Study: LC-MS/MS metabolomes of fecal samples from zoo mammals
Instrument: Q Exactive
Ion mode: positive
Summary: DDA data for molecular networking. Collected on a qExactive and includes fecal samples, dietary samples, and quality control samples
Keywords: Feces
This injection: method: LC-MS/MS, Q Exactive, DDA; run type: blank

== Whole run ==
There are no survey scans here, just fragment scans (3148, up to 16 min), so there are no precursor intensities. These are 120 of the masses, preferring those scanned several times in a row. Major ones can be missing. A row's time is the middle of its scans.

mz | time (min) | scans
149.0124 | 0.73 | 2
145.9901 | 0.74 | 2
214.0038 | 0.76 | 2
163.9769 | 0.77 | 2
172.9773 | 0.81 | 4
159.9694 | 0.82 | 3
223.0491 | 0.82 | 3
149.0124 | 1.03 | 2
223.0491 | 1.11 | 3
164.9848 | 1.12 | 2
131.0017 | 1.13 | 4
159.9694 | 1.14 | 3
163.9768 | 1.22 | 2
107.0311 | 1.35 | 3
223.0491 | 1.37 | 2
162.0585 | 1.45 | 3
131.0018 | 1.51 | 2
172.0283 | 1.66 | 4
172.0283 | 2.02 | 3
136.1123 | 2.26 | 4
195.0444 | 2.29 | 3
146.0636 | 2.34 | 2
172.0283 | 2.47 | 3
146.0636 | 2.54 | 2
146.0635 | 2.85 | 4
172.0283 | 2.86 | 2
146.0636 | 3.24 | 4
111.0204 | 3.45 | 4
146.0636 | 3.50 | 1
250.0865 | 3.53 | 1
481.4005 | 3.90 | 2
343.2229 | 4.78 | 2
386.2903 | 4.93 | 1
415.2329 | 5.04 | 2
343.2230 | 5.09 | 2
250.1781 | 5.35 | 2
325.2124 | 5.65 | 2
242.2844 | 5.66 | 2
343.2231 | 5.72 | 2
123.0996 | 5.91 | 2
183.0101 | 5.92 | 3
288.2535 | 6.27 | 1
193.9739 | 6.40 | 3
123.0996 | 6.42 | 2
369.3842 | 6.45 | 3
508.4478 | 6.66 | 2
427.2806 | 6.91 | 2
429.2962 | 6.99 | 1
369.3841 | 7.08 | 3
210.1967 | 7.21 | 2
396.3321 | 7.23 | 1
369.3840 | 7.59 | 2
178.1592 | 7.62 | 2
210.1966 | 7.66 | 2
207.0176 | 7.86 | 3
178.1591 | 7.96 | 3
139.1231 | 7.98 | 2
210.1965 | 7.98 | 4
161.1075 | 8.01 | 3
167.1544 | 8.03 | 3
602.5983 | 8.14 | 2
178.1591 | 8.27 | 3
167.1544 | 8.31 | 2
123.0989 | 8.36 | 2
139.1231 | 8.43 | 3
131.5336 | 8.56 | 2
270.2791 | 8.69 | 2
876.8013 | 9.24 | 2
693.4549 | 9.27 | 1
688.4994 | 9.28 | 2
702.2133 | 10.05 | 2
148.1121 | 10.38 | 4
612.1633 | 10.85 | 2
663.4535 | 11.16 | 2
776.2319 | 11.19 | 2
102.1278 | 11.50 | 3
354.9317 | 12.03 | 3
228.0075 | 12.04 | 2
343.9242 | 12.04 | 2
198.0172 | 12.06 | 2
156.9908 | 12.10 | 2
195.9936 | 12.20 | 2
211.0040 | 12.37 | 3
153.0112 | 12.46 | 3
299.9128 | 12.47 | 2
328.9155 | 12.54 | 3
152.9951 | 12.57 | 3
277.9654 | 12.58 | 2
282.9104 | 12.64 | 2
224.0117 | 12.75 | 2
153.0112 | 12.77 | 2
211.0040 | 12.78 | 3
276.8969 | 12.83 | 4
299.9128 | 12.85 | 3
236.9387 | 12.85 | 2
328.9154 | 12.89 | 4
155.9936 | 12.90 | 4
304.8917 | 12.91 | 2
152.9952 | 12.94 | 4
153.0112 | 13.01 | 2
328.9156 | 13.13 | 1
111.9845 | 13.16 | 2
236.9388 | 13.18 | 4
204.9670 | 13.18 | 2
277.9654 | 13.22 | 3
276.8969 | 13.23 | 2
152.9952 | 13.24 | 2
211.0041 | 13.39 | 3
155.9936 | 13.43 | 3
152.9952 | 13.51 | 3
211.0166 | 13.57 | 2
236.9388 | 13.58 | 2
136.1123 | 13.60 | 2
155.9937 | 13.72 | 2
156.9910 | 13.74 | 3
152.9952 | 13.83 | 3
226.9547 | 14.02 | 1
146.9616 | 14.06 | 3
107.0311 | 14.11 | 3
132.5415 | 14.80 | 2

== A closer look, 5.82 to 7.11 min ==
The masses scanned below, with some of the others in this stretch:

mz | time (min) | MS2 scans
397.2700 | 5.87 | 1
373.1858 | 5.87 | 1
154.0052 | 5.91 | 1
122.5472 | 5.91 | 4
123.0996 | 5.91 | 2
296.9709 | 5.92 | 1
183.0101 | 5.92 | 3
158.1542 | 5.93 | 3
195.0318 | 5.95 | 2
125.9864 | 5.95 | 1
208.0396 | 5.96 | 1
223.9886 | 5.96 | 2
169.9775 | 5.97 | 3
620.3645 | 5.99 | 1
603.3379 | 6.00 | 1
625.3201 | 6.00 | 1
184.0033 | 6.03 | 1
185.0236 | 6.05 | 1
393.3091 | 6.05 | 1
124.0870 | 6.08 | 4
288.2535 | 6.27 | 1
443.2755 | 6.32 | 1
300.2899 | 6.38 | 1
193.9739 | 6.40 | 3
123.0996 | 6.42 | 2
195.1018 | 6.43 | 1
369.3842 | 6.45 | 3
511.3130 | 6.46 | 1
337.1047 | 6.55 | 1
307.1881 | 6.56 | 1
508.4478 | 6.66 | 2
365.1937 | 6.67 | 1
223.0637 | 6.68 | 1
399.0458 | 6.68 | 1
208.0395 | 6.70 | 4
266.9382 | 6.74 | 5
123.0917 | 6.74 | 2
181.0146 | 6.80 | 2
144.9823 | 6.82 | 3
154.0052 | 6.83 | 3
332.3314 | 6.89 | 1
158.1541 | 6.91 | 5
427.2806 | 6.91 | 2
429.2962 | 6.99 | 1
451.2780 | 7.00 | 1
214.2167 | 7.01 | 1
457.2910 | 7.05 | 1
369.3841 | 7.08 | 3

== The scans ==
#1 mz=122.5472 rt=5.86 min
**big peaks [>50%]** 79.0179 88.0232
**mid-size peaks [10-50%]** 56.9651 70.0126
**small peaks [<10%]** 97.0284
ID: Unknown.

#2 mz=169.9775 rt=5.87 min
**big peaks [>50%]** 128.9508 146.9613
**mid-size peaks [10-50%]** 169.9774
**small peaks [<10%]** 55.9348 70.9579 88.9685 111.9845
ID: Likely inorganic or metal-containing ion.

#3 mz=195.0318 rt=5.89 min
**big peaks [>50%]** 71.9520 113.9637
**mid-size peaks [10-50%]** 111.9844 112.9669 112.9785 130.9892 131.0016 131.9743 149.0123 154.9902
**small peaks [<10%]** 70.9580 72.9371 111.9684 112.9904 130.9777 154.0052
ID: Likely inorganic or metal-containing ion.

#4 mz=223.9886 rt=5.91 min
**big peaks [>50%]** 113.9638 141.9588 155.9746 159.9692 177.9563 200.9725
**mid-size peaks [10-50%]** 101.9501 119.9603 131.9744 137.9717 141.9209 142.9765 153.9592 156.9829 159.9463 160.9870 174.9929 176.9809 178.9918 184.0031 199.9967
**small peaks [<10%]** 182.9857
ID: Likely inorganic or metal-containing ion.

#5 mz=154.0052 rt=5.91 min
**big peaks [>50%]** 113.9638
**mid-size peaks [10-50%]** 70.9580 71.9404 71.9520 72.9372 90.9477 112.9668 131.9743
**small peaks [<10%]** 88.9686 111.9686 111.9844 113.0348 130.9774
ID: Likely inorganic or metal-containing ion.

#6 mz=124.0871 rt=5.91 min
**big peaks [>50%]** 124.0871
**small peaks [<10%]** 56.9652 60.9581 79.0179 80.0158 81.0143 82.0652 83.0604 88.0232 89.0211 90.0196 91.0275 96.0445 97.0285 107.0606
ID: Neutral losses: NH3 to 107.0606.

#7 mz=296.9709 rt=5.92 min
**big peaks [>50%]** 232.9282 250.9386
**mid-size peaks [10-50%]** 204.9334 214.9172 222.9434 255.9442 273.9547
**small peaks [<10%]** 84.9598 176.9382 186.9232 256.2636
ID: Likely inorganic or metal-containing ion.

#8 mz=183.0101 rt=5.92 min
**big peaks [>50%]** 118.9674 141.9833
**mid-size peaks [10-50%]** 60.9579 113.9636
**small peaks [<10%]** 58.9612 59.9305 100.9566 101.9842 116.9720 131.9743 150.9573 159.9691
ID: Likely inorganic or metal-containing ion.

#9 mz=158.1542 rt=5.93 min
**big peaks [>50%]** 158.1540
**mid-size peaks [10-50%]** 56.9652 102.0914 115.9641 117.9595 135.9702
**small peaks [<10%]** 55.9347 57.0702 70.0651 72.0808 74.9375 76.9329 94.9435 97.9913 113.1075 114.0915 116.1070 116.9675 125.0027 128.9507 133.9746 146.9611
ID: Tentative composition C9H20NO+. The call may need more than this one scan.

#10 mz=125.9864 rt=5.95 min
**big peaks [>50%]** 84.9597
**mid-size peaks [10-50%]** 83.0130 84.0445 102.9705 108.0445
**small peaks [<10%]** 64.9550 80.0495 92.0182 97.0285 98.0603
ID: Likely calcium adduct ion: CaC3H4NO2+.

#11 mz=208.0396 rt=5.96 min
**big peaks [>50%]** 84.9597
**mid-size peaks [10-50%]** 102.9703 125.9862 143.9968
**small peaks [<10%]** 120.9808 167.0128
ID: Likely calcium adduct ion: CaC7H10N3O2+.

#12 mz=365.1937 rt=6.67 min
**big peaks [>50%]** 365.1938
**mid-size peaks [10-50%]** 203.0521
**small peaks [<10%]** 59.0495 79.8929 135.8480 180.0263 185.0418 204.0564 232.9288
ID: Tentative composition C18H30NaO6+.
Peaks: 59.0495 C3H7O+ | 185.0418 C6H10NaO5+ | 203.0521 C6H12NaO6+ | 365.1938 precursor

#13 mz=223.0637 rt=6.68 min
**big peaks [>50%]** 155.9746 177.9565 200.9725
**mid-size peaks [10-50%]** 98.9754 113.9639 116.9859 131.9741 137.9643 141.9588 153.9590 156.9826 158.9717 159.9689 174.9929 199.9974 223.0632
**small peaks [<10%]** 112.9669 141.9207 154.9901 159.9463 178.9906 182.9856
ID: Likely inorganic or metal-containing ion. This scan alone may not settle the call.

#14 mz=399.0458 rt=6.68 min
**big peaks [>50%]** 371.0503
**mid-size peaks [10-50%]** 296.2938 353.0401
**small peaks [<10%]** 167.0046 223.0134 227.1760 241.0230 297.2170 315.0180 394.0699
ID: Neutral losses: CO to 371.0503, CH2O2 to 353.0401.

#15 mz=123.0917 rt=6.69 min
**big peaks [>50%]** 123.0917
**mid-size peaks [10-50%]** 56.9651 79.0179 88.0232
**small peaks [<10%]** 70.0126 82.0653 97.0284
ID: Tentative composition C7H11N2+. The call may need more than this one scan.

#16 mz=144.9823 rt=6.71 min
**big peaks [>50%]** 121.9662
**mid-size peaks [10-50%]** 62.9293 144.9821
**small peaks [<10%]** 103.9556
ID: Likely inorganic or metal-containing ion.

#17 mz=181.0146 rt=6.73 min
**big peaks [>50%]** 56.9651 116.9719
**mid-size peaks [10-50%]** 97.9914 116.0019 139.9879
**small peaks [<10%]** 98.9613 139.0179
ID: Likely inorganic or metal-containing ion.

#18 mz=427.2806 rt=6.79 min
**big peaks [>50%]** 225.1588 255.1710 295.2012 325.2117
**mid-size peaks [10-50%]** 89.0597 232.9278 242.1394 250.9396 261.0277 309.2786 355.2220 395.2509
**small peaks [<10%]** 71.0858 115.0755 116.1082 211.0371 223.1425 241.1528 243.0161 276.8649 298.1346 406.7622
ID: Ion C22H39N2O6+, likely [M+H]+ of C22H38N2O6; structure open.
Peaks: 71.0858 C5H11+ | 115.0755 C6H11O2+ | 225.1588 C12H21N2O2+ | 242.1394 C12H20NO4+ | 255.1710 C13H23N2O3+ | 295.2012 C16H27N2O3+ | 309.2786 C20H37O2+ | 325.2117 C17H29N2O4+ | 355.2220 C18H31N2O5+

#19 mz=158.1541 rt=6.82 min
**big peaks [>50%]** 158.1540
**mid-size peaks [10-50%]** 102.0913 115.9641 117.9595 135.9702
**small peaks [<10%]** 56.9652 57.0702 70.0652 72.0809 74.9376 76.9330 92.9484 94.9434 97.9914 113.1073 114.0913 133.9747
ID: Tentative composition C9H20NO+. The call may need more than this one scan.

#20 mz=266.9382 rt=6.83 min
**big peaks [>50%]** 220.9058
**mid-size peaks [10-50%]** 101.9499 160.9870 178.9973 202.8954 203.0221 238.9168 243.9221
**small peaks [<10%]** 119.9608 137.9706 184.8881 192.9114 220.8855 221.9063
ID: Likely inorganic or metal-containing ion.

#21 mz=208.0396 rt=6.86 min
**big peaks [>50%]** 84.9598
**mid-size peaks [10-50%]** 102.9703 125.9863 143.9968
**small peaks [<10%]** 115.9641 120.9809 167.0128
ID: Likely calcium adduct ion: CaC7H10N3O2+.

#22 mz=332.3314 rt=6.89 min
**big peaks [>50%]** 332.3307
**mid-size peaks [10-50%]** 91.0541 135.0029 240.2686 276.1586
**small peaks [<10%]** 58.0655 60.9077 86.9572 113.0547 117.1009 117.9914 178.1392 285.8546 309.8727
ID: [M]+ of C23H42N; probably Benzyl-dimethyl-tetradecylammonium, CCCCCCCCCCCCCC[N+](C)(C)Cc1ccccc1 or a near isomer. Class: Benzene and substituted derivatives.
Candidates for C23H42N [M]+, with the chance of each: Benzyl-dimethyl-tetradecylammonium, CCCCCCCCCCCCCC[N+](C)(C)Cc1ccccc1, p=39% | not listed, p=61%
Peaks: 58.0655 C3H8N+ | 91.0541 C7H7+ | 240.2686 C16H34N+ | 332.3307 precursor

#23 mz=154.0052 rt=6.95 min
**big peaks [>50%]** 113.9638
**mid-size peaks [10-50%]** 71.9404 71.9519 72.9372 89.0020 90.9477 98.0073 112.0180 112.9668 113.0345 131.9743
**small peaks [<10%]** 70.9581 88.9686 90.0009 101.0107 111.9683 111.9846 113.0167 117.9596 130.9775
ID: Likely inorganic or metal-containing ion.

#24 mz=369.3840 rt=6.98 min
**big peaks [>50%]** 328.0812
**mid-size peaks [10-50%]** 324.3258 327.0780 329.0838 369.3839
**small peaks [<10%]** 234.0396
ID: Ion formula C23H49N2O+; adduct and structure open. This scan alone may not settle the call. Much of the strong signal is not assigned to this ion.

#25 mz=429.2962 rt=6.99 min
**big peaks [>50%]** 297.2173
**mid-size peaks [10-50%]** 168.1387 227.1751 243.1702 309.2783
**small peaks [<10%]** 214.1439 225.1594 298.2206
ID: Tentative formulas, best first: C22H41N2O6+ 0.58. Top candidate: [M+H]+ of C22H40N2O6. If C22H41N2O6+: peaks explained: 309.2783 C20H37O2+, 297.2173 C16H29N2O3+, 243.1702 C12H23N2O3+, 227.1751 C12H23N2O2+, 225.1594 C12H21N2O2+, 214.1439 C11H20NO3+, 168.1387 C10H18NO+.

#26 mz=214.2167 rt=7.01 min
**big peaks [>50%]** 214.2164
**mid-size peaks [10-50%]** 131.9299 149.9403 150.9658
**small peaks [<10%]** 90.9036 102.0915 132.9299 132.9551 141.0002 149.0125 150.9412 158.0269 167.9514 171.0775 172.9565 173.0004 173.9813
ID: Likely inorganic or metal-containing ion. This scan alone may not settle the call.

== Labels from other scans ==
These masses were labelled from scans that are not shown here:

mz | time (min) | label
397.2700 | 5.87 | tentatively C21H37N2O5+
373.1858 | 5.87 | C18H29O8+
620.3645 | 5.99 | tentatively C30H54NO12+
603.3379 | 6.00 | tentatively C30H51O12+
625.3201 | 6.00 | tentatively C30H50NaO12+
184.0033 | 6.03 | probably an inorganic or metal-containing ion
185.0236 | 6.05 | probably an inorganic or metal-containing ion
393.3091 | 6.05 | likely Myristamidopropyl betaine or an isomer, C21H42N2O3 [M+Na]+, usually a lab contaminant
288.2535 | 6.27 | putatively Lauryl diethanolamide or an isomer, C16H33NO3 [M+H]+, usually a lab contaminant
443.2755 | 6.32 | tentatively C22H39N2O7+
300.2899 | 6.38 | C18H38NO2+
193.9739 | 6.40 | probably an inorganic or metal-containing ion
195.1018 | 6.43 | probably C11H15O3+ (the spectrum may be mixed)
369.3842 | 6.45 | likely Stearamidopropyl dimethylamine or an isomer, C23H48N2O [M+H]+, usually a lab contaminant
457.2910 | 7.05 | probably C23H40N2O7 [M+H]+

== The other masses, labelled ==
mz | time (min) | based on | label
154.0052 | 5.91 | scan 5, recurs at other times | probably an inorganic or metal-containing ion (perhaps background, or a peak's tail)
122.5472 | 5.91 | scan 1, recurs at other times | unknown (perhaps background, or a peak's tail)
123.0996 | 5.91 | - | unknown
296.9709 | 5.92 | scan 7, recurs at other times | probably an inorganic or metal-containing ion (perhaps background, or a peak's tail)
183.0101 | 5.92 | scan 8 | probably an inorganic or metal-containing ion
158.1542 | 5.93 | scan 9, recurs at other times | tentatively C9H20NO+ (perhaps background, or a peak's tail)
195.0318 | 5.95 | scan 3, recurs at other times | probably an inorganic or metal-containing ion (perhaps background, or a peak's tail)
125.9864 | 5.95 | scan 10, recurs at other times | probably a calcium adduct ion (perhaps background, or a peak's tail)
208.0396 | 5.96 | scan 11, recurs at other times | probably a calcium adduct ion (perhaps background, or a peak's tail)
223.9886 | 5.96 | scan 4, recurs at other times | probably an inorganic or metal-containing ion (perhaps background, or a peak's tail)
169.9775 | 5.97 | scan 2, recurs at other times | probably an inorganic or metal-containing ion (perhaps background, or a peak's tail)
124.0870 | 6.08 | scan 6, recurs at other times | unknown (perhaps background, or a peak's tail)
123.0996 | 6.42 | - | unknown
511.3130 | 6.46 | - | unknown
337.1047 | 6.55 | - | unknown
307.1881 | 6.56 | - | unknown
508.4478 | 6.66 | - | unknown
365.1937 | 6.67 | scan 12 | tentatively C18H30NaO6+
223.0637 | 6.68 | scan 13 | probably an inorganic or metal-containing ion
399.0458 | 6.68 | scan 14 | unknown
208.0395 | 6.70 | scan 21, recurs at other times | probably a calcium adduct ion (perhaps background, or a peak's tail)
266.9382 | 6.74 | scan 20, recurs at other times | probably an inorganic or metal-containing ion (perhaps background, or a peak's tail)
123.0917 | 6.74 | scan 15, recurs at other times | tentatively C7H11N2+ (perhaps background, or a peak's tail)
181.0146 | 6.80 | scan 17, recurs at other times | probably an inorganic or metal-containing ion (perhaps background, or a peak's tail)
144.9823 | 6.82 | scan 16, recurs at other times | probably an inorganic or metal-containing ion (perhaps background, or a peak's tail)
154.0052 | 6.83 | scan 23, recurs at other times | probably an inorganic or metal-containing ion (perhaps background, or a peak's tail)
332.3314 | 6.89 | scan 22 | likely Benzyl-dimethyl-tetradecylammonium or an isomer, C23H42N [M]+, usually a lab contaminant
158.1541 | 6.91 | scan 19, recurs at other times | tentatively C9H20NO+ (perhaps background, or a peak's tail)
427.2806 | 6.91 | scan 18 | probably C22H38N2O6 [M+H]+
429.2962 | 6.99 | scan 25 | unknown
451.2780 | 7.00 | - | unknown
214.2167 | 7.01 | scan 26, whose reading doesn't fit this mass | unknown
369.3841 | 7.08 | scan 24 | probably C23H49N2O+ (the spectrum may be mixed)